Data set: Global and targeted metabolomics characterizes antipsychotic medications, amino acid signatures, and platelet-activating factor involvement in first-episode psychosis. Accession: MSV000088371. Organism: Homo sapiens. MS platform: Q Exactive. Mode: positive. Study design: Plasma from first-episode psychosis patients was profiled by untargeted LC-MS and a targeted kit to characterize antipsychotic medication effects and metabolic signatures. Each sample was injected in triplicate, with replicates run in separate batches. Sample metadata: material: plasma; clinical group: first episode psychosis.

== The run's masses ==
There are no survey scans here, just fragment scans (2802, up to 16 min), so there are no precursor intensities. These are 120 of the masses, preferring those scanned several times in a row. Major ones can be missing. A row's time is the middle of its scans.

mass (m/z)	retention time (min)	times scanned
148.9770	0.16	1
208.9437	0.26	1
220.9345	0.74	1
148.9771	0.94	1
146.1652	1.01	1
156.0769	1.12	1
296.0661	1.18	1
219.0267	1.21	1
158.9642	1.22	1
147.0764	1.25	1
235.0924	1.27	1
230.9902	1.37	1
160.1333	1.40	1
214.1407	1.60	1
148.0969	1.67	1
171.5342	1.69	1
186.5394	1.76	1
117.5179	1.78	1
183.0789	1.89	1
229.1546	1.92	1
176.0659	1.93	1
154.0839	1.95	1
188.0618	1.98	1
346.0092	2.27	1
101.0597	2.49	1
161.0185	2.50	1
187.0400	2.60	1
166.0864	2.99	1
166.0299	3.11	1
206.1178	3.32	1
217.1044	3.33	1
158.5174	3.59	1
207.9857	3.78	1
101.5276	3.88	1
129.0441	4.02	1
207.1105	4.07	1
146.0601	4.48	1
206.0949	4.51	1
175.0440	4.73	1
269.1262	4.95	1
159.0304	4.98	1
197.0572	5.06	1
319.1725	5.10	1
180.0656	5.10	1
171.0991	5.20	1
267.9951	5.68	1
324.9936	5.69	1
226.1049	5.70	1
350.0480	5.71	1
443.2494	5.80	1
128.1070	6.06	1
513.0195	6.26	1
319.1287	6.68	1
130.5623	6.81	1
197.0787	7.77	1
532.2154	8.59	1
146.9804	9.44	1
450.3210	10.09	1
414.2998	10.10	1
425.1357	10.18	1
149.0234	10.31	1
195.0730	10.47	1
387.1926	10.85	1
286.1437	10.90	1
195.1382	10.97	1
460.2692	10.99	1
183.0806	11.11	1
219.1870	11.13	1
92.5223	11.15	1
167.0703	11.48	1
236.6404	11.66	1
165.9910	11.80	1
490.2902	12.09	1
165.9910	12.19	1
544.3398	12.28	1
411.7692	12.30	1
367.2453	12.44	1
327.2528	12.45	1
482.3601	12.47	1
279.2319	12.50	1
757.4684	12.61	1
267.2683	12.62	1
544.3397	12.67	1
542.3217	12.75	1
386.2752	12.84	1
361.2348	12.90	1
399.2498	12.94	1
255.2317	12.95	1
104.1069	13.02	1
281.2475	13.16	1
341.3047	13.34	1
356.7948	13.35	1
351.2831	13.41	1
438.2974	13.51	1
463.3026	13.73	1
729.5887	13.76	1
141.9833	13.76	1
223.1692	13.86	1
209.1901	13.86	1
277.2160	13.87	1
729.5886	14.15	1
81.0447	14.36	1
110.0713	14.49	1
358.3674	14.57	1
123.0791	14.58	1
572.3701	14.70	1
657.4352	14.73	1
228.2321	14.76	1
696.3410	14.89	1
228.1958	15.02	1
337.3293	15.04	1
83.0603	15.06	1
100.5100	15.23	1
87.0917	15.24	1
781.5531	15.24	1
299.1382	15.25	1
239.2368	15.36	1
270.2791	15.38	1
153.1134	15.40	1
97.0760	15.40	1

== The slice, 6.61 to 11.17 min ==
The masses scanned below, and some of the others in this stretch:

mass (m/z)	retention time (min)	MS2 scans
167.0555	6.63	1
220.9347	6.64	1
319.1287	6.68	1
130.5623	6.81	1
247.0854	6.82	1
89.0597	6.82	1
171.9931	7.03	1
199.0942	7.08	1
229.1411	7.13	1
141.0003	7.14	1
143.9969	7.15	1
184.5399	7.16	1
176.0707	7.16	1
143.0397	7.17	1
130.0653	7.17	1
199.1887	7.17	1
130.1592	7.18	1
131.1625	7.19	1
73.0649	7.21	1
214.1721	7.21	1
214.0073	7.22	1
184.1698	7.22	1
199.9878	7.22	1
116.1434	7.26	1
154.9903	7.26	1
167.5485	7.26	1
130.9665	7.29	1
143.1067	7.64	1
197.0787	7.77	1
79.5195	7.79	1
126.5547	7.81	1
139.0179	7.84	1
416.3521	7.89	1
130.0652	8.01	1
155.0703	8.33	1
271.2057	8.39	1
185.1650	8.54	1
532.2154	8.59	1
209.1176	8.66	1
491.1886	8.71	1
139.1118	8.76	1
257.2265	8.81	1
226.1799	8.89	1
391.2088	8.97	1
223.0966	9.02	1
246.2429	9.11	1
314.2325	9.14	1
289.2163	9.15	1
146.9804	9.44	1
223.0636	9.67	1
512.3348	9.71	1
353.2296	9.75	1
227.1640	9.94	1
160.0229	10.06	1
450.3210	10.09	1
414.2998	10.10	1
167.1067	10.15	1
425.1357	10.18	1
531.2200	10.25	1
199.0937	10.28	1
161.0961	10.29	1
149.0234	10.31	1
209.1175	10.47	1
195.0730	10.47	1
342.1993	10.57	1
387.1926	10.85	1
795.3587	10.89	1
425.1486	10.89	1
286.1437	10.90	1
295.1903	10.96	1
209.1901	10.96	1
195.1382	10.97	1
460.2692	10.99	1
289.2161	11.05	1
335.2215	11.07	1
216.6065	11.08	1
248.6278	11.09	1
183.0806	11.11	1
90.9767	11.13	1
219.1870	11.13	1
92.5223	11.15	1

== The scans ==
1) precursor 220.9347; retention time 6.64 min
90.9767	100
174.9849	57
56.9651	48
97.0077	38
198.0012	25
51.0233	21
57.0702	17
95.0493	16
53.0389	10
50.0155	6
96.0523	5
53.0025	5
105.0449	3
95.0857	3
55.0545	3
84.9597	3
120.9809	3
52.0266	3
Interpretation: Unknown.

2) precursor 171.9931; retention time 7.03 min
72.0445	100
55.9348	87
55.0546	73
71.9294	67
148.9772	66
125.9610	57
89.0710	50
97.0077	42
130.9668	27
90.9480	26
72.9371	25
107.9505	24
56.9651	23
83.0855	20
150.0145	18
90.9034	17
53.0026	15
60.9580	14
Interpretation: Reads as inorganic or metal-containing ion. Estimated probability 0.80.

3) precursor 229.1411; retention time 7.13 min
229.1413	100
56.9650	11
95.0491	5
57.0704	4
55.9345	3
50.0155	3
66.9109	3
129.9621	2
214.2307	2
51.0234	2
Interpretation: Best ion formula, uncertain: C10H22NaO4+. This ion alone may not settle the call.

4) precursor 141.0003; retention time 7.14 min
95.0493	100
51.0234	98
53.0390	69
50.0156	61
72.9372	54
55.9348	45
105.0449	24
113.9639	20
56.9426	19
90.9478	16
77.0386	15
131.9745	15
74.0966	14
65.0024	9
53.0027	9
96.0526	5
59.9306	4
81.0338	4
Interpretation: Ion formula C6H5O2S+; adduct and structure open. Some main peaks are unassigned, so the spectrum may be mixed.

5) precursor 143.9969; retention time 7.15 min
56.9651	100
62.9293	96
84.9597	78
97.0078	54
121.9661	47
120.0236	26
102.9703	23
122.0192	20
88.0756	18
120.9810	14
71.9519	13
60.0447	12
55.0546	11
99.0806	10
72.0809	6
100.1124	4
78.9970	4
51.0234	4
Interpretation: Reads as inorganic or metal-containing ion. A better scan would help confirm this. Estimated probability 0.78.

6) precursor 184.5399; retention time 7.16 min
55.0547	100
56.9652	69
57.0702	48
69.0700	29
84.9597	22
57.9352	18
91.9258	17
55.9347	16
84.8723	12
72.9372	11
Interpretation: No annotation.

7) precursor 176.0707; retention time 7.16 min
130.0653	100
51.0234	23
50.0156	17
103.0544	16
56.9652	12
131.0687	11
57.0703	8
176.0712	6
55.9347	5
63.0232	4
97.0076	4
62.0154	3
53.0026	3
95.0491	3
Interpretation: [M+H]+ of C10H9NO2; best candidate, uncertain: Indole-3-acetic acid, O=C(O)Cc1c[nH]c2ccccc12. Estimated probability 0.62.
Peaks: 50.0156: C4H2+•; 51.0234: C4H3+ (C6H7NO2 lost); 63.0232: C5H3+ (C5H7NO2 lost); 103.0544: C8H7+ (C2H3NO2 lost); 130.0653: C9H8N+ (CH2O2 lost); 176.0712: C10H10NO2+ (precursor)
Structure candidates for C10H9NO2 [M+H]+, most likely first: 0.62 Indole-3-acetic acid, O=C(O)Cc1c[nH]c2ccccc12; 0.38 none of these

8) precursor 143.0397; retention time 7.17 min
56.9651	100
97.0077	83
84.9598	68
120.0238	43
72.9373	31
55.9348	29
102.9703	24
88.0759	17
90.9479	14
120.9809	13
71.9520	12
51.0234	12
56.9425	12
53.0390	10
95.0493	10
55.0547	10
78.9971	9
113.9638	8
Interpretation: Low-mass fragments fit 95.0493 C6H7O+.

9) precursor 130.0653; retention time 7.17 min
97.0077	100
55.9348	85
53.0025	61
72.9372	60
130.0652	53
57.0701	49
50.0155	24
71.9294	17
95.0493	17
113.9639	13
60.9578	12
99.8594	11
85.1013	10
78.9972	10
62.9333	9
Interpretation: Ion formula C9H8N+; adduct and structure open. May be an in-source fragment.

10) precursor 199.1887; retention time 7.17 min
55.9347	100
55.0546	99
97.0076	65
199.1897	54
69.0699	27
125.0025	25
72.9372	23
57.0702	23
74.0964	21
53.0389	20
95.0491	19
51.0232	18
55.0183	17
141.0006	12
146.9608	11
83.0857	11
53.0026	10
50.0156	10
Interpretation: Low-mass fragments fit 74.0964 C4H12N+.

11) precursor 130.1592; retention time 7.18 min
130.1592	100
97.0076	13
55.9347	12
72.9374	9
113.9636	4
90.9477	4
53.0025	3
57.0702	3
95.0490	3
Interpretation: Best ion formula, uncertain: C8H20N+. A better scan would help confirm this.

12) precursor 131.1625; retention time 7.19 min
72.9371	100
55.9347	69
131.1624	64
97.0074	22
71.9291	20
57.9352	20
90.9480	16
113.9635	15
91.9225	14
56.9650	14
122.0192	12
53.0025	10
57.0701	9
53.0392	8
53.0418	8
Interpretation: Best ion formula, uncertain: C8H20N+. What was isolated is the M+1 isotope of that ion.

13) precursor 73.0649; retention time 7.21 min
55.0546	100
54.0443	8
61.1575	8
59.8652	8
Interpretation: Best ion formula, uncertain: C4H9O+. Estimated probability 0.73.
Peaks: 55.0546: C4H7+ (H2O lost)
Structure candidates for C4H8O [M+H]+, most likely first: 0.14 2-methylpropanal, CC(C)C=O; 0.07 Butanone, CCC(C)=O; 0.03 Butanal, CCCC=O; 0.76 none of these

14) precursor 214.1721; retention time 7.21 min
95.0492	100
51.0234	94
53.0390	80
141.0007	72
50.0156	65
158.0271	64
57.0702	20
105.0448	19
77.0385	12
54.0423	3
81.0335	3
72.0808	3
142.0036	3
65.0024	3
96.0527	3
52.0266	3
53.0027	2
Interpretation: Unknown.

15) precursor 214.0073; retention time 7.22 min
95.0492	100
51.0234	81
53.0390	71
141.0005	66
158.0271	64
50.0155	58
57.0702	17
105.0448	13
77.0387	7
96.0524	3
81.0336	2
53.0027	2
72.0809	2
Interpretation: Not annotated.

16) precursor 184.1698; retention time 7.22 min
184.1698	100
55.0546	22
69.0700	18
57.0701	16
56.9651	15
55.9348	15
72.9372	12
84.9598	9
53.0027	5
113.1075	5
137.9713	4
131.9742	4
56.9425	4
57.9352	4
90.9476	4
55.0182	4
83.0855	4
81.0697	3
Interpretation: Ion formula C11H22NO+; adduct and structure open.

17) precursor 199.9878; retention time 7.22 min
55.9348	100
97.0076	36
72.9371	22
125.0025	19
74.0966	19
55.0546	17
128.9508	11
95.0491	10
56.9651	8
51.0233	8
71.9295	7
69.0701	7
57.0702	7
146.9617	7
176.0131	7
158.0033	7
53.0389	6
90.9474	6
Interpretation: Probably not a sample metabolite as such: iron adduct ion, FeC5H8N2O3+. Estimated probability 0.50.

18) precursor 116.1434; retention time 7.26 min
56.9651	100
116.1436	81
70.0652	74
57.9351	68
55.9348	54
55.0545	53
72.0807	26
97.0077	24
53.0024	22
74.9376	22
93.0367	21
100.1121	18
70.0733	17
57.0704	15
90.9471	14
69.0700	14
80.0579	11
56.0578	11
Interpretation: Best ion formula, uncertain: C7H18N+. A better scan would help confirm this.

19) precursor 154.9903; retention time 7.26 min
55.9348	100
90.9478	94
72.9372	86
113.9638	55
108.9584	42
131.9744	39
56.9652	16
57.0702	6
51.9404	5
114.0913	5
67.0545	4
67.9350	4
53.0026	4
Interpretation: Reads as inorganic or metal-containing ion. Estimated probability 0.80.

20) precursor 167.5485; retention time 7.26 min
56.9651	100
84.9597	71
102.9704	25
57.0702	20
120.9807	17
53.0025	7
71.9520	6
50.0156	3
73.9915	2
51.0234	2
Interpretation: Reads as inorganic or metal-containing ion. Estimated probability 0.80.

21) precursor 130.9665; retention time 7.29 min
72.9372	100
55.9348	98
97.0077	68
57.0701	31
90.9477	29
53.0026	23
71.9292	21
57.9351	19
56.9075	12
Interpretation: Reads as inorganic or metal-containing ion. Estimated probability 0.80.

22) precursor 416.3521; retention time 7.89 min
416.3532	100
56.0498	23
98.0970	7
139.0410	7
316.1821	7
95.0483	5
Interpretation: Ion formula C27H46NO2+; adduct and structure open. Estimated probability 0.93.
Peaks: 56.0498: C3H6N+; 95.0483: C6H7O+; 98.0970: C6H12N+; 416.3532: C27H46NO2+ (precursor)

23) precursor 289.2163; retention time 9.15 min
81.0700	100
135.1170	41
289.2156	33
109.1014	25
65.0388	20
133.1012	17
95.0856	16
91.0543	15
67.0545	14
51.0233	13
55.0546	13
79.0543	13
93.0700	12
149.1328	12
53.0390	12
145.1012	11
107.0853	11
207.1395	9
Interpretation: Ion formula C19H29O2+; adduct and structure open. Estimated probability 1.00.
Peaks: 51.0233: C4H3+; 53.0390: C4H5+; 55.0546: C4H7+; 65.0388: C5H5+; 67.0545: C5H7+; 79.0543: C6H7+; 81.0700: C6H9+; 91.0543: C7H7+ (C12H22O2 lost); 93.0700: C7H9+ (C12H20O2 lost); 95.0856: C7H11+ (C12H18O2 lost); 107.0853: C8H11+ (C11H18O2 lost); 109.1014: C8H13+ (C11H16O2 lost); 133.1012: C10H13+ (C9H16O2 lost); 135.1170: C10H15+ (C9H14O2 lost); 145.1012: C11H13+ (C8H16O2 lost); 149.1328: C11H17+ (C8H12O2 lost); 289.2156: C19H29O2+ (precursor)

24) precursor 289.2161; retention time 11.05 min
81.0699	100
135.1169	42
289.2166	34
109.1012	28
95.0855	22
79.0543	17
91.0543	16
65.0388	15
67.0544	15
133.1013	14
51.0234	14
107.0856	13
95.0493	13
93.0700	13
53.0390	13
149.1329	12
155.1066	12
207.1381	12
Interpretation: Ion formula C19H29O2+; adduct and structure open. Estimated probability 1.00.
Peaks: 51.0234: C4H3+; 53.0390: C4H5+; 65.0388: C5H5+; 67.0544: C5H7+; 79.0543: C6H7+; 81.0699: C6H9+; 91.0543: C7H7+ (C12H22O2 lost); 93.0700: C7H9+ (C12H20O2 lost); 95.0493: C6H7O+ (C13H22O lost); 95.0855: C7H11+ (C12H18O2 lost); 107.0856: C8H11+ (C11H18O2 lost); 109.1012: C8H13+ (C11H16O2 lost); 133.1013: C10H13+ (C9H16O2 lost); 135.1169: C10H15+ (C9H14O2 lost); 149.1329: C11H17+ (C8H12O2 lost); 155.1066: C9H15O2+ (C10H14 lost); 207.1381: C13H19O2+ (C6H10 lost); 289.2166: C19H29O2+ (precursor)

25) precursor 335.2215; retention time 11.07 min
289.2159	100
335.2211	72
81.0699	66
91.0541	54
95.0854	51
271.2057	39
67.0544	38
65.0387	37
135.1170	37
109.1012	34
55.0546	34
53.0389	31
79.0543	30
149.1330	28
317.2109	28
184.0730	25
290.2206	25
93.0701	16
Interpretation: Ion formula C20H31O4+; adduct and structure open. Estimated probability 1.00.
Peaks: 53.0389: C4H5+; 55.0546: C4H7+; 65.0387: C5H5+; 67.0544: C5H7+; 79.0543: C6H7+; 81.0699: C6H9+; 91.0541: C7H7+; 93.0701: C7H9+; 95.0854: C7H11+; 109.1012: C8H13+; 135.1170: C10H15+; 149.1330: C11H17+ (C9H14O4 lost); 271.2057: C19H27O+ (CH2O2 + H2O lost); 289.2159: C19H29O2+ (CH2O2 lost); 317.2109: C20H29O3+ (H2O lost); 335.2211: C20H31O4+ (precursor)

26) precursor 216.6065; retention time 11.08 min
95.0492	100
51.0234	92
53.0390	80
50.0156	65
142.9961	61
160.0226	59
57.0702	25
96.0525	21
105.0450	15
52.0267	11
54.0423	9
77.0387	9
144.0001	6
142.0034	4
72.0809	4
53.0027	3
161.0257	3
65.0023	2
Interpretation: Unknown.

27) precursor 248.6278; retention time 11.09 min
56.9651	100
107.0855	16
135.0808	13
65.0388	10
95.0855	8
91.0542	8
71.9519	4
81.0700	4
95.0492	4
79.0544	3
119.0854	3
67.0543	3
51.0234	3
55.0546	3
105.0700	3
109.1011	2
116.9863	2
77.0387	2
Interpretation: Unassigned.

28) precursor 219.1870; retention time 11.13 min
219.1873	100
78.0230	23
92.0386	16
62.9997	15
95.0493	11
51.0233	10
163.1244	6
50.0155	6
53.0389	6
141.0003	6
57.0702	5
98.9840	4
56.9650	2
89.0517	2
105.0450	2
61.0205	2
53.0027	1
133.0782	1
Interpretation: Level 3: C12H27OP | [M+H]+ | Tributylphosphine oxide or isomer | CCCCP(=O)(CCCC)CCCC.
Peaks: 62.9997: CH4OP+ (C11H24 lost); 133.0782: C6H14OP+ (C6H14 lost); 163.1244: C8H20OP+ (C4H8 lost); 219.1873: C12H28OP+ (precursor)

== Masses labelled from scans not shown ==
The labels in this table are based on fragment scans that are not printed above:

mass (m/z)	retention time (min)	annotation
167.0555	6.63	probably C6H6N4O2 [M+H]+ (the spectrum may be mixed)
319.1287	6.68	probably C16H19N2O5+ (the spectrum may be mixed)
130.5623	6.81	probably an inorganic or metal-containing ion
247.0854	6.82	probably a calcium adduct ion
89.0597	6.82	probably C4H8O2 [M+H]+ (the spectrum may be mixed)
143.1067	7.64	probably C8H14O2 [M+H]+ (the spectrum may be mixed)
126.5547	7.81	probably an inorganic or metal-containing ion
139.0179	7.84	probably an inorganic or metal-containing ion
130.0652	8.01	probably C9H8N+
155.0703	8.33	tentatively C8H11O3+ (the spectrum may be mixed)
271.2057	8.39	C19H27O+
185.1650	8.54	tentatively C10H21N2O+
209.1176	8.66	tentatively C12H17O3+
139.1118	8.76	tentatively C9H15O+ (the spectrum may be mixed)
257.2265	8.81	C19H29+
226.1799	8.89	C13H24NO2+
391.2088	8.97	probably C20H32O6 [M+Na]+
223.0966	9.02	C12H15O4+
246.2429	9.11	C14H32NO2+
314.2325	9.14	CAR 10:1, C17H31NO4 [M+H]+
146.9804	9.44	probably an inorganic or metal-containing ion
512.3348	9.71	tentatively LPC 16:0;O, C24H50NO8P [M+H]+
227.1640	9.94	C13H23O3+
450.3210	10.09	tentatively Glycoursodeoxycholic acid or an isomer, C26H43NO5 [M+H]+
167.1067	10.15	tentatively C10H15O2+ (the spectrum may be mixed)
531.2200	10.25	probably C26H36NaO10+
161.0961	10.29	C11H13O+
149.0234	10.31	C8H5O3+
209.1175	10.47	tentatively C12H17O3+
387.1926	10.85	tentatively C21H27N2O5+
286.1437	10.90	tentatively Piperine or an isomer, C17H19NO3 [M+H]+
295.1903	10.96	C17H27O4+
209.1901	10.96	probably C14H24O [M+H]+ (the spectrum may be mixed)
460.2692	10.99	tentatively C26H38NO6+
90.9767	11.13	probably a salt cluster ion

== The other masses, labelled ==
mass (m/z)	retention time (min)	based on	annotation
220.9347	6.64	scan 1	unassigned
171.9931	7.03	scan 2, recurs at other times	probably an inorganic or metal-containing ion (perhaps background, or a peak's tail)
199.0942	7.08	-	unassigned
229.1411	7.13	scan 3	tentatively C10H22NaO4+
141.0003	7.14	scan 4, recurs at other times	probably C6H5O2S+ (the spectrum may be mixed) (perhaps background, or a peak's tail)
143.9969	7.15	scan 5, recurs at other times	probably an inorganic or metal-containing ion (perhaps background, or a peak's tail)
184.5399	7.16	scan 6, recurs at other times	unassigned (perhaps background, or a peak's tail)
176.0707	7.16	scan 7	tentatively Indole-3-acetic acid, C10H9NO2 [M+H]+
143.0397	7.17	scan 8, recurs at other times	unassigned (perhaps background, or a peak's tail)
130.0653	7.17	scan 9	probably C9H8N+
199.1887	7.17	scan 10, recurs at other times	unassigned (perhaps background, or a peak's tail)
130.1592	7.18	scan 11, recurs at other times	tentatively C8H20N+ (perhaps background, or a peak's tail)
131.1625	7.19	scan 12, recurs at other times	perhaps an isotope peak of C8H20N+ (perhaps background, or a peak's tail)
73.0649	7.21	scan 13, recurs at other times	tentatively C4H9O+ (perhaps background, or a peak's tail)
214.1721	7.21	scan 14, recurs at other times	unassigned (perhaps background, or a peak's tail)
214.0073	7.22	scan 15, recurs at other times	unassigned (perhaps background, or a peak's tail)
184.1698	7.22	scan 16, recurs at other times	probably C11H22NO+ (perhaps background, or a peak's tail)
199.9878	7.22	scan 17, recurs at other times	probably an iron adduct ion (perhaps background, or a peak's tail)
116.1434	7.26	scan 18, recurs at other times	tentatively C7H18N+ (perhaps background, or a peak's tail)
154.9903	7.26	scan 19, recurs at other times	probably an inorganic or metal-containing ion (perhaps background, or a peak's tail)
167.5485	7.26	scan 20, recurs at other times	probably an inorganic or metal-containing ion (perhaps background, or a peak's tail)
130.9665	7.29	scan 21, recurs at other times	probably an inorganic or metal-containing ion (perhaps background, or a peak's tail)
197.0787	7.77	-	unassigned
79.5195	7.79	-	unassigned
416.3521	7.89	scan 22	C27H46NO2+
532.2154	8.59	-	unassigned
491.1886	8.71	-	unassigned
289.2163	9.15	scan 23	C19H29O2+
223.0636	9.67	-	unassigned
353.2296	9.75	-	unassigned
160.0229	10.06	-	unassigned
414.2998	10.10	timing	probably [M+H-2H2O]+ of the molecule that gives 450.3210 (tentatively Glycoursodeoxycholic acid or an isomer)
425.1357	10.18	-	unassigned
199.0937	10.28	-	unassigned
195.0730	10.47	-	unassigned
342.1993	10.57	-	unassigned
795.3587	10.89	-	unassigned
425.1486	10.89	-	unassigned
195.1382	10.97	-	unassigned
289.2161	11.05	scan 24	C19H29O2+
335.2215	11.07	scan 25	C20H31O4+
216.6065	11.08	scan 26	unassigned
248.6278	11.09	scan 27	unassigned
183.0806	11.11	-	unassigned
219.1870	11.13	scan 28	tentatively Tributylphosphine oxide or an isomer, C12H27OP [M+H]+, usually a lab contaminant
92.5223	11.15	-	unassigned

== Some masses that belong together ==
- At 10.09 min, 2 masses probably come from one molecule, tentatively Glycoursodeoxycholic acid or an isomer (C26H43NO5): 450.3210 [M+H]+ and 414.2998 [M+H-2H2O]+.